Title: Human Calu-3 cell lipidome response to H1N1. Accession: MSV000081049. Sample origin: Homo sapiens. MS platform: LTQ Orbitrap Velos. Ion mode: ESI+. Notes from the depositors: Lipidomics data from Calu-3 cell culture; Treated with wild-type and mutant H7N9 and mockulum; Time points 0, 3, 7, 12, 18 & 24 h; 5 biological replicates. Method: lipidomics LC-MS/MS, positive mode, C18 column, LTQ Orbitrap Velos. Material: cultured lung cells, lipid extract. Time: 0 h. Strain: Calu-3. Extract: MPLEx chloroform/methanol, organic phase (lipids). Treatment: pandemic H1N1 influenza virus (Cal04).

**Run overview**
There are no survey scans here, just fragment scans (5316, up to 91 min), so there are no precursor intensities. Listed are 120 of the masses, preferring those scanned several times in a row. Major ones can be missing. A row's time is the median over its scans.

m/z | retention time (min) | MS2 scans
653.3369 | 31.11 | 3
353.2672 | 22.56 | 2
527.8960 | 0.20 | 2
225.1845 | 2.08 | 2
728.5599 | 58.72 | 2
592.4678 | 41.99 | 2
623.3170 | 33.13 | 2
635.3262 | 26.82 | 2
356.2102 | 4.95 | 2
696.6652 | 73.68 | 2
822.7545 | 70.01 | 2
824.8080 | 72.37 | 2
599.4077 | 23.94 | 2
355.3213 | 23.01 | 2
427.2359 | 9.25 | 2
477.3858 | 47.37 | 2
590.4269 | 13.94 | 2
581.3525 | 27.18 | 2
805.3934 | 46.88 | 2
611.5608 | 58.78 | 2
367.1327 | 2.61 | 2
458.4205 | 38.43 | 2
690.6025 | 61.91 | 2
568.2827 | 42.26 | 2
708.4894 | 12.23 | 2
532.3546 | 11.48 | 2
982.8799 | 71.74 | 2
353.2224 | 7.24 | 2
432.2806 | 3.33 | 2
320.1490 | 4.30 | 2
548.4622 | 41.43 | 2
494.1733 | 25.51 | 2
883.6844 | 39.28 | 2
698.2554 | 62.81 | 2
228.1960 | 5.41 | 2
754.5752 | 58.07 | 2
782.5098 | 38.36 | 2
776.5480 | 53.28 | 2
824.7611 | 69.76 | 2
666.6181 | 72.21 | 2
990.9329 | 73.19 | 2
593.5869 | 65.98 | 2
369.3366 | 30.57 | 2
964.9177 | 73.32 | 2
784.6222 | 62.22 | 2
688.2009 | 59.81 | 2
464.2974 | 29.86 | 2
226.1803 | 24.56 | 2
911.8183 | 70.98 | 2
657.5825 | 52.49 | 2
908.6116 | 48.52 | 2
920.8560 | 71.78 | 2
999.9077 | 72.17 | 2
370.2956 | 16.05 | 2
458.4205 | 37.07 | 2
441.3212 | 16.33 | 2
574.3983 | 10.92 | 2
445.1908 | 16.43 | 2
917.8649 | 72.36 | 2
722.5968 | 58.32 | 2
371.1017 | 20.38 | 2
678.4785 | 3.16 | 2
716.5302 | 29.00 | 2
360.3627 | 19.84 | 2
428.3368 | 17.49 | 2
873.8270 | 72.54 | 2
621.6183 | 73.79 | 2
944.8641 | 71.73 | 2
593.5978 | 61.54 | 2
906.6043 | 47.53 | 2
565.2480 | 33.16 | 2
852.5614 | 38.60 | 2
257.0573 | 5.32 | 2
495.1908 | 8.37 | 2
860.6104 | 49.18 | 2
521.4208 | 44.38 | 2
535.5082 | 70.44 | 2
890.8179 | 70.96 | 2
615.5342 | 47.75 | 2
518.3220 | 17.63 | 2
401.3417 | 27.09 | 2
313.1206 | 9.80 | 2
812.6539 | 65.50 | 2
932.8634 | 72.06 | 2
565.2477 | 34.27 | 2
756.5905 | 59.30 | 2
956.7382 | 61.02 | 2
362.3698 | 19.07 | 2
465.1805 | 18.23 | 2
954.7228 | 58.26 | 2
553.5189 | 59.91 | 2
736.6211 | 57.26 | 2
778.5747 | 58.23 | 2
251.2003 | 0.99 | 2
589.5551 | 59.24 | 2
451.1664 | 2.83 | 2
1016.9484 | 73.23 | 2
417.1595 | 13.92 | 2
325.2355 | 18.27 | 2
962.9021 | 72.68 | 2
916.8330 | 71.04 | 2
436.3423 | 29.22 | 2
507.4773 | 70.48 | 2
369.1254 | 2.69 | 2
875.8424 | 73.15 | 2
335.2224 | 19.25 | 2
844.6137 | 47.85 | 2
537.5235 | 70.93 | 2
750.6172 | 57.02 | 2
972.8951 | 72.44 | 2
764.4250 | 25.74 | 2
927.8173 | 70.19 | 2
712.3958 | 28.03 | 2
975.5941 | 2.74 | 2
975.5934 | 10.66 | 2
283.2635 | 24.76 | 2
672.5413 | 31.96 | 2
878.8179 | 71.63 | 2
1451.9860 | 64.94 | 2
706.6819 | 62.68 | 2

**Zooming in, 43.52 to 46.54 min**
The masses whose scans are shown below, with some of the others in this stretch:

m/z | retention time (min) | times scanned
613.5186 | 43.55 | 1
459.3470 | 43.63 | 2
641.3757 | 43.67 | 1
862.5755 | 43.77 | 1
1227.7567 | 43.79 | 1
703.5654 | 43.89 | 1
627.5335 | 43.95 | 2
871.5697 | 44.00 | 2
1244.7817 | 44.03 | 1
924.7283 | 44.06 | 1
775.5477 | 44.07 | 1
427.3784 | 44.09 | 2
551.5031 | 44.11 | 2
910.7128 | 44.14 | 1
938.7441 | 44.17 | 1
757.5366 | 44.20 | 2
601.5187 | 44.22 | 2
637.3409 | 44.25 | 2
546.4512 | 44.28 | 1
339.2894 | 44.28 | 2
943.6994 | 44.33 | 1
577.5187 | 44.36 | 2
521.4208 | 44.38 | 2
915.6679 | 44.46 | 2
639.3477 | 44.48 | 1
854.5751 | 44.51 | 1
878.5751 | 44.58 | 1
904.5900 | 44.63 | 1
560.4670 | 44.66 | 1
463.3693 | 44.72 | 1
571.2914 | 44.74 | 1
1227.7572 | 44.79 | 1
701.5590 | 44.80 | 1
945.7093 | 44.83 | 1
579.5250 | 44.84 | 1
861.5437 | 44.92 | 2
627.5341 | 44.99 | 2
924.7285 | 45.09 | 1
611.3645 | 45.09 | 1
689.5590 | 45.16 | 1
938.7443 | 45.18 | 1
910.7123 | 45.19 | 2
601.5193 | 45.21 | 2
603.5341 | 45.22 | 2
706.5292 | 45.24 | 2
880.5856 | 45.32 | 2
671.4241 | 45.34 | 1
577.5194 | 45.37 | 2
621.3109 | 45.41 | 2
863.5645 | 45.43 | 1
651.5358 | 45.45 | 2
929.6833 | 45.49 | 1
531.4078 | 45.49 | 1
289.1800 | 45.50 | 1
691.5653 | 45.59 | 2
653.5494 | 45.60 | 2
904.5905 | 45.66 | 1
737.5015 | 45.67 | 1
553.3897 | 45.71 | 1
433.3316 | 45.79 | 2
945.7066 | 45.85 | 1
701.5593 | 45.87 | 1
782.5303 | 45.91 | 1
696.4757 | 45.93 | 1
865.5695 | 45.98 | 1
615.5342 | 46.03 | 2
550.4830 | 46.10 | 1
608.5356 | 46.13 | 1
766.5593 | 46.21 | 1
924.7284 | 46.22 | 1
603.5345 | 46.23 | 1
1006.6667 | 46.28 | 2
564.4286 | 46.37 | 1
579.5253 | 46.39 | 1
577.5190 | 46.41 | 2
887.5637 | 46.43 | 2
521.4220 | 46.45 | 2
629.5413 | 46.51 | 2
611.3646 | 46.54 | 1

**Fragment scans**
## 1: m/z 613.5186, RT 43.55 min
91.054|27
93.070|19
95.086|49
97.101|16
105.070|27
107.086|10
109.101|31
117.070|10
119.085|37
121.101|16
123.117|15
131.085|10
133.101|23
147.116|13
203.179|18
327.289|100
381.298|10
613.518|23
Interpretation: Ion formula probably C40H69O4+.
Fragment ions:
  91.054 = C7H7+
  93.070 = C7H9+
  95.086 = C7H11+
  97.101 = C7H13+
  105.070 = C8H9+
  107.086 = C8H11+
  109.101 = C8H13+
  117.070 = C9H9+
  119.085 = C9H11+
  121.101 = C9H13+
  123.117 = C9H15+
  131.085 = C10H11+
  133.101 = C10H13+
  147.116 = C11H15+
  203.179 = C15H23+
  327.289 = C20H39O3+
  381.298 = C23H41O4+
  613.518 = C40H69O4+ precursor

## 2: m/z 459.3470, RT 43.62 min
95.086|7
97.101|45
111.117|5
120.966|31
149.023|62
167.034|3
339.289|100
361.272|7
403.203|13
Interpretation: Ion C29H47O4+, likely [M+H]+ of C29H46O4; structure open. Confidence 0.90. Likely class: Benzene and substituted derivatives.
Structure candidates for C29H46O4 [M+H]+, most likely first:
  1-O-decyl 2-O-[(E)-undec-2-enyl] benzene-1,2-dicarboxylate, CCCCCCCCC=CCOC(=O)c1ccccc1C(=O)OCCCCCCCCCC 13%
  other 87%
Fragment ions:
  95.086 = C7H11+
  97.101 = C7H13+
  111.117 = C8H15+
  149.023 = C8H5O3+
  339.289 = C21H39O3+

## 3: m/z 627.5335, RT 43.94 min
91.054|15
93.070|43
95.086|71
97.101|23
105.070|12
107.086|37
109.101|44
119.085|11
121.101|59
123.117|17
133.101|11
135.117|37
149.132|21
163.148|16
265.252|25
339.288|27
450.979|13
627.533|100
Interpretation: Ion C41H71O4+, likely [M+H-H2O]+ of C41H72O5; structure open. Confidence 0.99. Likely class: Glycerolipids.
Fragment ions:
  91.054 = C7H7+
  93.070 = C7H9+
  95.086 = C7H11+
  97.101 = C7H13+
  105.070 = C8H9+
  107.086 = C8H11+
  109.101 = C8H13+
  119.085 = C9H11+
  121.101 = C9H13+
  123.117 = C9H15+
  133.101 = C10H13+
  135.117 = C10H15+
  149.132 = C11H17+
  163.148 = C12H19+
  265.252 = C18H33O+
  339.288 = C21H39O3+
  627.533 = C41H71O4+ precursor

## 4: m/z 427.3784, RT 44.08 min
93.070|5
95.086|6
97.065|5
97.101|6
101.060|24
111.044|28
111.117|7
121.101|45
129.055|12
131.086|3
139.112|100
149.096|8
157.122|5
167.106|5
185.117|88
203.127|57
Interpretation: Ion C26H51O4+, likely [M+H]+ of C26H50O4; structure open. Confidence 0.98. Likely class: Fatty Acyls.
Structure candidates for C26H50O4 [M+H]+, most likely first:
  bis (2ethylhexyl) sebacate, CCCCC(CC)COC(=O)CCCCCCCCC(=O)OCC(CC)CCCC 22%
  Dioctyl sebacate, CCCCCCCCOC(=O)CCCCCCCCC(=O)OCCCCCCCC 9%
  other 69%
Fragment ions:
  93.070 = C7H9+
  95.086 = C7H11+
  97.065 = C6H9O+
  97.101 = C7H13+
  101.060 = C5H9O2+
  111.044 = C6H7O2+
  111.117 = C8H15+
  121.101 = C9H13+
  129.055 = C6H9O3+
  139.112 = C9H15O+
  149.096 = C10H13O+
  157.122 = C9H17O2+
  167.106 = C10H15O2+
  185.117 = C10H17O3+
  203.127 = C10H19O4+

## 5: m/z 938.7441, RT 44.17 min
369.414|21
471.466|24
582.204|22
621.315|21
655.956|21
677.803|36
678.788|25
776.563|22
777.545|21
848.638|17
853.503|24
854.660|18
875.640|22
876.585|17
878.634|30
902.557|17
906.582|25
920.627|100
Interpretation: Ion formula probably C58H100NO8+. Another ion of the same compound would help confirm this. Some main peaks are unassigned, so the spectrum may be mixed.

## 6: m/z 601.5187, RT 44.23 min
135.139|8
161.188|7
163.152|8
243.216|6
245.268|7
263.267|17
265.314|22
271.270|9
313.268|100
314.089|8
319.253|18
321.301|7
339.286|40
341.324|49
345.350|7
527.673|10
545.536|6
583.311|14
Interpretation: Ion formula probably C39H69O4+. Some main peaks are unassigned, so the spectrum may be mixed.

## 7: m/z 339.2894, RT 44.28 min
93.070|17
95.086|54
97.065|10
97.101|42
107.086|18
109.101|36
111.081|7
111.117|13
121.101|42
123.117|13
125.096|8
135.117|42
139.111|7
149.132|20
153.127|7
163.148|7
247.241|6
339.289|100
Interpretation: Ion formula C21H39O3+; adduct and structure open. Confidence 1.00.
Fragment ions:
  93.070 = C7H9+
  95.086 = C7H11+
  97.065 = C6H9O+
  97.101 = C7H13+
  107.086 = C8H11+
  109.101 = C8H13+
  111.081 = C7H11O+
  111.117 = C8H15+
  121.101 = C9H13+
  123.117 = C9H15+
  125.096 = C8H13O+
  135.117 = C10H15+
  139.111 = C9H15O+
  149.132 = C11H17+
  153.127 = C10H17O+
  163.148 = C12H19+
  247.241 = C18H31+ loss of C3H8O3
  339.289 = C21H39O3+ precursor

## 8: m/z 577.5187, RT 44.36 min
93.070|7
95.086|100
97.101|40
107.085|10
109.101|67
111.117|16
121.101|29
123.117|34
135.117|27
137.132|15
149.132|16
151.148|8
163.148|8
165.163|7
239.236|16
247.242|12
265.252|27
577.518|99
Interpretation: Ion formula C37H69O4+; adduct and structure open. Confidence 1.00. Likely class: Glycerolipids.
Fragment ions:
  93.070 = C7H9+
  95.086 = C7H11+
  97.101 = C7H13+
  107.085 = C8H11+
  109.101 = C8H13+
  111.117 = C8H15+
  121.101 = C9H13+
  123.117 = C9H15+
  135.117 = C10H15+
  137.132 = C10H17+
  149.132 = C11H17+
  151.148 = C11H19+
  163.148 = C12H19+
  165.163 = C12H21+
  239.236 = C16H31O+
  247.242 = C18H31+
  265.252 = C18H33O+
  577.518 = C37H69O4+ precursor

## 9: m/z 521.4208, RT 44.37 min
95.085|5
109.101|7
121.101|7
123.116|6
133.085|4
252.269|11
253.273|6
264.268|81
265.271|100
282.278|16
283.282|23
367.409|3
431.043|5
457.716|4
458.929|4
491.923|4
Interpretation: By mass alone: 123.116 C9H15+, 121.101 C9H13+, 109.101 C8H13+, 95.085 C7H11+.

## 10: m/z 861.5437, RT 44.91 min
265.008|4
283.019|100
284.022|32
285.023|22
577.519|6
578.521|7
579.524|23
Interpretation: A weak lead: PI 34:0, C43H83O13P, [M+Na]+. Confidence 0.50.
Fragment ions:
  283.019 = C6H13NaO9P+

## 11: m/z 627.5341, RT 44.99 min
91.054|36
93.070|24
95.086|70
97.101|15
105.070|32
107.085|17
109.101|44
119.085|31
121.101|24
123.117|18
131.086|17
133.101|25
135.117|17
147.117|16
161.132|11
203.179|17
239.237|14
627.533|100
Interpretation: Ion C41H71O4+, likely [M+H-H2O]+ of C41H72O5; structure open. Confidence 0.96. Likely class: Glycerolipids.
Fragment ions:
  91.054 = C7H7+
  93.070 = C7H9+
  95.086 = C7H11+
  97.101 = C7H13+
  105.070 = C8H9+
  107.085 = C8H11+
  109.101 = C8H13+
  119.085 = C9H11+
  121.101 = C9H13+
  123.117 = C9H15+
  131.086 = C10H11+
  133.101 = C10H13+
  135.117 = C10H15+
  147.117 = C11H15+
  161.132 = C12H17+
  203.179 = C15H23+
  239.237 = C16H31O+
  627.533 = C41H71O4+ precursor

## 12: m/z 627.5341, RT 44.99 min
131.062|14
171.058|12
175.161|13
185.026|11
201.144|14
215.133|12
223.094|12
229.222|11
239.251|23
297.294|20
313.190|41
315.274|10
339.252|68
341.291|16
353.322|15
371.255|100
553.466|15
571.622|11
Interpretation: Ion formula C41H71O4+; adduct and structure open. A better scan would help confirm this.

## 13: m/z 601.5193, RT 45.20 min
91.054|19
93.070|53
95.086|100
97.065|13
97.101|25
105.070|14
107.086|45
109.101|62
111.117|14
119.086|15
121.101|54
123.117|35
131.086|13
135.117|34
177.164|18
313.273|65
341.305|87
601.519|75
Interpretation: Ion formula probably C39H69O4+.
Fragment ions:
  91.054 = C7H7+
  93.070 = C7H9+
  95.086 = C7H11+
  97.065 = C6H9O+
  97.101 = C7H13+
  105.070 = C8H9+
  107.086 = C8H11+
  109.101 = C8H13+
  111.117 = C8H15+
  119.086 = C9H11+
  121.101 = C9H13+
  123.117 = C9H15+
  131.086 = C10H11+
  135.117 = C10H15+
  177.164 = C13H21+
  313.273 = C19H37O3+
  341.305 = C21H41O3+
  601.519 = C39H69O4+ precursor

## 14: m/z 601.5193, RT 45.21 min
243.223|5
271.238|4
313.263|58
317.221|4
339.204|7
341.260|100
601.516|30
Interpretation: Ion formula C39H69O4+; adduct and structure open. A better scan would help confirm this. Some main peaks are unassigned, so the spectrum may be mixed.

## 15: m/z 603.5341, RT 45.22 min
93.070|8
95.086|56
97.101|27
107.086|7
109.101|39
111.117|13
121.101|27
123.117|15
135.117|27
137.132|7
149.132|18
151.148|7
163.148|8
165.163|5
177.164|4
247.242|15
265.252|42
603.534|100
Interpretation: Ion C39H71O4+, likely [M+H-H2O]+ of C39H72O5; structure open. Confidence 0.96. Likely class: Glycerolipids.
Fragment ions:
  93.070 = C7H9+
  95.086 = C7H11+
  97.101 = C7H13+
  107.086 = C8H11+
  109.101 = C8H13+
  111.117 = C8H15+
  121.101 = C9H13+
  123.117 = C9H15+
  135.117 = C10H15+
  137.132 = C10H17+
  149.132 = C11H17+
  151.148 = C11H19+
  163.148 = C12H19+
  165.163 = C12H21+
  177.164 = C13H21+
  247.242 = C18H31+
  265.252 = C18H33O+
  603.534 = C39H71O4+ precursor

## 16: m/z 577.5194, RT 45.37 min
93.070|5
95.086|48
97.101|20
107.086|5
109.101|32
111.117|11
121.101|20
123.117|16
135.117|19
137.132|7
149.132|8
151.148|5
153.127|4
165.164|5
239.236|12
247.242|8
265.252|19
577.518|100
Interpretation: Ion formula C37H69O4+; adduct and structure open. Confidence 1.00. Likely class: Glycerolipids.
Fragment ions:
  93.070 = C7H9+
  95.086 = C7H11+
  97.101 = C7H13+
  107.086 = C8H11+
  109.101 = C8H13+
  111.117 = C8H15+
  121.101 = C9H13+
  123.117 = C9H15+
  135.117 = C10H15+
  137.132 = C10H17+
  149.132 = C11H17+
  151.148 = C11H19+
  153.127 = C10H17O+
  165.164 = C12H21+
  239.236 = C16H31O+
  247.242 = C18H31+
  265.252 = C18H33O+
  577.518 = C37H69O4+ precursor

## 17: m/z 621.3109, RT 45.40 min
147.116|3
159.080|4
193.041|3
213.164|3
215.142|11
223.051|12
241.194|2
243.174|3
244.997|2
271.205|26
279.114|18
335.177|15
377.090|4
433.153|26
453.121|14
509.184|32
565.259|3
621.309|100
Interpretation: Ion C33H51O7P2+, likely [M+H]+ of C33H50O7P2; structure open. Confidence 0.95. Likely class: Benzene and substituted derivatives.
Fragment ions:
  147.116 = C11H15+
  159.080 = C11H11O+
  213.164 = C16H21+
  215.142 = C15H19O+
  223.051 = C11H12O3P+
  241.194 = C18H25+
  243.174 = C17H23O+
  244.997 = C5H11O7P2+
  271.205 = C19H27O+
  279.114 = C15H20O3P+
  335.177 = C19H28O3P+
  377.090 = C15H23O7P2+
  433.153 = C19H31O7P2+
  453.121 = C21H27O7P2+
  509.184 = C25H35O7P2+
  621.309 = C33H51O7P2+ precursor

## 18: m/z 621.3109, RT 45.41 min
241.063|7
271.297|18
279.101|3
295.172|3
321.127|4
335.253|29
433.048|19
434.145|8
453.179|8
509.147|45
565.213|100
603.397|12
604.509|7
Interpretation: Ion formula C33H51O7P2+; adduct and structure open. A better scan would help confirm this. Some main peaks are unassigned, so the spectrum may be mixed.

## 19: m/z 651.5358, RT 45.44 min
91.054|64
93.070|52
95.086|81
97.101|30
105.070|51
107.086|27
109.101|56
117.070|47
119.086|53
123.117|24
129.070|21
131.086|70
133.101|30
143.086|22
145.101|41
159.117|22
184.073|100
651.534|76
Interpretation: Precursor ion composition C43H71O4+; no structure assigned.
Fragment ions:
  91.054 = C7H7+
  93.070 = C7H9+
  95.086 = C7H11+
  97.101 = C7H13+
  105.070 = C8H9+
  107.086 = C8H11+
  109.101 = C8H13+
  117.070 = C9H9+
  119.086 = C9H11+
  123.117 = C9H15+
  129.070 = C10H9+
  131.086 = C10H11+
  133.101 = C10H13+
  143.086 = C11H11+
  145.101 = C11H13+
  159.117 = C12H15+
  651.534 = C43H71O4+ precursor

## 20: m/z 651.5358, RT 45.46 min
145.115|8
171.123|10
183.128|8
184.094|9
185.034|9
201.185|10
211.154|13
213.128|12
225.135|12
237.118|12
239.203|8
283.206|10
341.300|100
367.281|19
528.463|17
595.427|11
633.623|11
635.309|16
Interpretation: Ion formula C43H71O4+; adduct and structure open. A better scan would help confirm this.

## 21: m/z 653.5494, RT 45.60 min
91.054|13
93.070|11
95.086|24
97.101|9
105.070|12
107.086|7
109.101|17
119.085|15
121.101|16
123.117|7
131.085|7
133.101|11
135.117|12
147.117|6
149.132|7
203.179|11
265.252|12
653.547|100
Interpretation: Ion formula C43H73O4+; adduct and structure open. Confidence 0.98. Likely class: Glycerolipids.
Fragment ions:
  91.054 = C7H7+
  93.070 = C7H9+
  95.086 = C7H11+
  97.101 = C7H13+
  105.070 = C8H9+
  107.086 = C8H11+
  109.101 = C8H13+
  119.085 = C9H11+
  121.101 = C9H13+
  123.117 = C9H15+
  131.085 = C10H11+
  133.101 = C10H13+
  135.117 = C10H15+
  147.117 = C11H15+
  149.132 = C11H17+
  203.179 = C15H23+
  265.252 = C18H33O+
  653.547 = C43H73O4+ precursor

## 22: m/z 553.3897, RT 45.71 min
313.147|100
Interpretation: Ion formula probably C30H58NaO5S+. Another ion of the same compound would help confirm this.

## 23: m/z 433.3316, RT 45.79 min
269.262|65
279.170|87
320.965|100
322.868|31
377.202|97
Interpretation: Ion formula probably C27H45O4+.

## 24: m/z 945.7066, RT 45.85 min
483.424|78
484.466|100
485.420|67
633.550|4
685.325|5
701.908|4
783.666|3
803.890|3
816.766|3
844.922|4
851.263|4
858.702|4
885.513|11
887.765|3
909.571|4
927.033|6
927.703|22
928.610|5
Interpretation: Ion formula probably C55H98N2O8P+. Confidence 0.53.
Fragment ions:
  485.420 = C29H57O5+

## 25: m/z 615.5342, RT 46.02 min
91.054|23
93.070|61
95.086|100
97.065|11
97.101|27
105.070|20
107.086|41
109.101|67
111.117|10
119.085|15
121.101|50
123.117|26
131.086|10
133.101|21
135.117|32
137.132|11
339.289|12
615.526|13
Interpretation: Ion formula probably C40H71O4+. Confidence 0.87.
Fragment ions:
  91.054 = C7H7+
  93.070 = C7H9+
  95.086 = C7H11+
  97.065 = C6H9O+
  97.101 = C7H13+
  105.070 = C8H9+
  107.086 = C8H11+
  109.101 = C8H13+
  111.117 = C8H15+
  119.085 = C9H11+
  121.101 = C9H13+
  123.117 = C9H15+
  131.086 = C10H11+
  133.101 = C10H13+
  135.117 = C10H15+
  137.132 = C10H17+
  339.289 = C21H39O3+

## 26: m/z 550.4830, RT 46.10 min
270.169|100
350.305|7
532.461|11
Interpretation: Formula candidates: C34H64NO4+ 0.64. Assuming C34H64NO4+: fragment formulas: 350.305 C22H40NO2+, 270.169 C14H24NO4+.

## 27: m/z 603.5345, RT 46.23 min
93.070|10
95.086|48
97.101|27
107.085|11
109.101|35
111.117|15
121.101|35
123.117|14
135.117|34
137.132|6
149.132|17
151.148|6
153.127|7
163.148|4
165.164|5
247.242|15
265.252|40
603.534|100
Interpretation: Ion C39H71O4+, likely [M+H-H2O]+ of C39H72O5; structure open. Confidence 0.96. Likely class: Glycerolipids.
Fragment ions:
  93.070 = C7H9+
  95.086 = C7H11+
  97.101 = C7H13+
  107.085 = C8H11+
  109.101 = C8H13+
  111.117 = C8H15+
  121.101 = C9H13+
  123.117 = C9H15+
  135.117 = C10H15+
  137.132 = C10H17+
  149.132 = C11H17+
  151.148 = C11H19+
  153.127 = C10H17O+
  163.148 = C12H19+
  165.164 = C12H21+
  247.242 = C18H31+
  265.252 = C18H33O+
  603.534 = C39H71O4+ precursor

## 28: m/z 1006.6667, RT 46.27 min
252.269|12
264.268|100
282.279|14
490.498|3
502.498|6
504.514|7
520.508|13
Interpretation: Ion C52H96NO17+, likely [M+H-H2O]+ of C52H97NO18; structure open. Confidence 0.98. Likely class: Sphingolipids.
Structure candidates for C52H97NO18 [M+H-H2O]+, most likely first:
  CCCCCCCCCCCCCC=CC(O)C(COC1OC(CO)C(OC2OC(CO)C(OC3OC(CO)C(O)C(O)C3O)C(O)C2O)C(O)C1O)NC(=O)CCCCCCCCCCCCCCC 24%
  iGb3Cer d18:1/16:0, CCCCCCCCCCCCCC=CC(O)C(COC1OC(CO)C(OC2OC(CO)C(O)C(OC3OC(CO)C(O)C(O)C3O)C2O)C(O)C1O)NC(=O)CCCCCCCCCCCCCCC 6%
  CCCCCCCCCCCCCC=CC(O)C(COC1OC(COC2OC(COC3OC(CO)C(O)C(O)C3O)C(O)C(O)C2O)C(O)C(O)C1O)NC(=O)CCCCCCCCCCCCCCC 4%
  other 66%
Fragment ions:
  252.269 = C17H34N+
  264.268 = C18H34N+
  282.279 = C18H36NO+
  502.498 = C34H64NO+
  504.514 = C34H66NO+

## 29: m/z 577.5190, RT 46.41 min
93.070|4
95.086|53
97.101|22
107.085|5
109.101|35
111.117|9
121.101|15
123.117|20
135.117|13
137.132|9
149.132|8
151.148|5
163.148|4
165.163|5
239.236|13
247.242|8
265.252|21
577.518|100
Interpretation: Ion formula C37H69O4+; adduct and structure open. Confidence 1.00. Likely class: Glycerolipids.
Fragment ions:
  93.070 = C7H9+
  95.086 = C7H11+
  97.101 = C7H13+
  107.085 = C8H11+
  109.101 = C8H13+
  111.117 = C8H15+
  121.101 = C9H13+
  123.117 = C9H15+
  135.117 = C10H15+
  137.132 = C10H17+
  149.132 = C11H17+
  151.148 = C11H19+
  163.148 = C12H19+
  165.163 = C12H21+
  239.236 = C16H31O+
  247.242 = C18H31+
  265.252 = C18H33O+
  577.518 = C37H69O4+ precursor

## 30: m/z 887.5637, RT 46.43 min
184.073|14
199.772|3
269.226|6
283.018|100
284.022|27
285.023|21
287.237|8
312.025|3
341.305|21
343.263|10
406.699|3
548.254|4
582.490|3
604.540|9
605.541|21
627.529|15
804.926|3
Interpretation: Ion formula probably C47H84O13P+. A better scan would help confirm this.

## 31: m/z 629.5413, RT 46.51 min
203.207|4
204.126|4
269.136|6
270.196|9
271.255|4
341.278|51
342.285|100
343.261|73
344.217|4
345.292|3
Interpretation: Ion formula probably C41H71O4+. What was isolated is the M+2 isotope of that ion.

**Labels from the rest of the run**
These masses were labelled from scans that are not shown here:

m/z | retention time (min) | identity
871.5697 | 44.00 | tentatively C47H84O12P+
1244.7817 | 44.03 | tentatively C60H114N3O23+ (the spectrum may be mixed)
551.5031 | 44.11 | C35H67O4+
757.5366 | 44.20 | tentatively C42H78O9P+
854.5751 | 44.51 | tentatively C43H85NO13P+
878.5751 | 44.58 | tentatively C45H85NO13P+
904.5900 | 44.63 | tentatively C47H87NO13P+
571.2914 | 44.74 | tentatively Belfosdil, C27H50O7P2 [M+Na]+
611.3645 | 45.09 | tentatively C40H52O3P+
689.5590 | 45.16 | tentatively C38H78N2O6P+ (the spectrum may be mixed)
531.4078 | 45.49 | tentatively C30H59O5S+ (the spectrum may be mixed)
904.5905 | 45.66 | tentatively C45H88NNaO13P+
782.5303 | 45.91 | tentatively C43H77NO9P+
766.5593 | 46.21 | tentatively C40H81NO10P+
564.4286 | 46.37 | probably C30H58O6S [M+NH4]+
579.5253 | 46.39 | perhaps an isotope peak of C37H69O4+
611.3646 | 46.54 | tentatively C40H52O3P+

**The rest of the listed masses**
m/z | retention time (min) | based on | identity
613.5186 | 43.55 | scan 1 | tentatively C40H69O4+
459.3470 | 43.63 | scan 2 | probably C29H46O4 [M+H]+
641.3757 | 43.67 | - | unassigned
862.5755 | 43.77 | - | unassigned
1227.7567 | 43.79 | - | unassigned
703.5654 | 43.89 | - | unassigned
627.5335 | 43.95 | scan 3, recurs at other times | probably C41H72O5 [M+H-H2O]+ (perhaps background, or a peak's tail)
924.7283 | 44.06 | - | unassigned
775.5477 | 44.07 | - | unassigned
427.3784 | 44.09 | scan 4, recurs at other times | probably C26H50O4 [M+H]+ (perhaps background, or a peak's tail)
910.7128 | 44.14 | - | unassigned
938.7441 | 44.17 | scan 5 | tentatively C58H100NO8+ (the spectrum may be mixed)
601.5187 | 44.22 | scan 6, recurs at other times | tentatively C39H69O4+ (the spectrum may be mixed) (perhaps background, or a peak's tail)
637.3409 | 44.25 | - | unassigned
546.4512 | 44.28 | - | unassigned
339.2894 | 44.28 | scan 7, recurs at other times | C21H39O3+ (perhaps background, or a peak's tail)
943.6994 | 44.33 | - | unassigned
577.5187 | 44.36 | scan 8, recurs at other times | C37H69O4+ (perhaps background, or a peak's tail)
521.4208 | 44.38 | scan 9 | unassigned
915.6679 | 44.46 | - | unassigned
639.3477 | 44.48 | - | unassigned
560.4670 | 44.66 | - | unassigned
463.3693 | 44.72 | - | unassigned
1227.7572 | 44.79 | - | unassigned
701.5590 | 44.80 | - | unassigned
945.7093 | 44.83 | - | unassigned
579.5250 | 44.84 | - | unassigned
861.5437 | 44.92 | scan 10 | tentatively PI 34:0, C43H83O13P [M+Na]+
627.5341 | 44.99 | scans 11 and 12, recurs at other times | probably C41H72O5 [M+H-H2O]+ (perhaps background, or a peak's tail)
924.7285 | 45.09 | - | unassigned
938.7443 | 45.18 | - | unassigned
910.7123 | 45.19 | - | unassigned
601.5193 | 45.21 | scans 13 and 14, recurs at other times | tentatively C39H69O4+ (perhaps background, or a peak's tail)
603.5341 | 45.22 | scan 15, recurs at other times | probably C39H72O5 [M+H-H2O]+ (perhaps background, or a peak's tail)
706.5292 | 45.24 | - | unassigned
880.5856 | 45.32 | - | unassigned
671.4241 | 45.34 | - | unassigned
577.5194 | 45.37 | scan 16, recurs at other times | C37H69O4+ (perhaps background, or a peak's tail)
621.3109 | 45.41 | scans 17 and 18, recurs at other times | probably C33H50O7P2 [M+H]+ (perhaps background, or a peak's tail)
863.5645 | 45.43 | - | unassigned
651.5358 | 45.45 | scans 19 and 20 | C43H71O4+
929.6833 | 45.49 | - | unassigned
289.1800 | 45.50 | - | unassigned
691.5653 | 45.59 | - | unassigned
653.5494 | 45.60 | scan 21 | C43H73O4+
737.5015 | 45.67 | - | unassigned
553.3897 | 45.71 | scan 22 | tentatively C30H58NaO5S+
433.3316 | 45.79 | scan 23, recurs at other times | tentatively C27H45O4+ (perhaps background, or a peak's tail)
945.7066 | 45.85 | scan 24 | tentatively C55H98N2O8P+
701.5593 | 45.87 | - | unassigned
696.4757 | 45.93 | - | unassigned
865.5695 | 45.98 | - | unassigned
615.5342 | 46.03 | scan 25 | tentatively C40H71O4+
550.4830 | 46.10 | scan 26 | unassigned
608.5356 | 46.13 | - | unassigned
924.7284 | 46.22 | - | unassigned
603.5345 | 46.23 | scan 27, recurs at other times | probably C39H72O5 [M+H-H2O]+ (perhaps background, or a peak's tail)
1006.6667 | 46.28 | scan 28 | probably C52H97NO18 [M+H-H2O]+
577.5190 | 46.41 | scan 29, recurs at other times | C37H69O4+ (perhaps background, or a peak's tail)
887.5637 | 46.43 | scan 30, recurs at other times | tentatively C47H84O13P+ (perhaps background, or a peak's tail)
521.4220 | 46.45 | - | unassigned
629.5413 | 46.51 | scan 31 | perhaps an isotope peak of C41H71O4+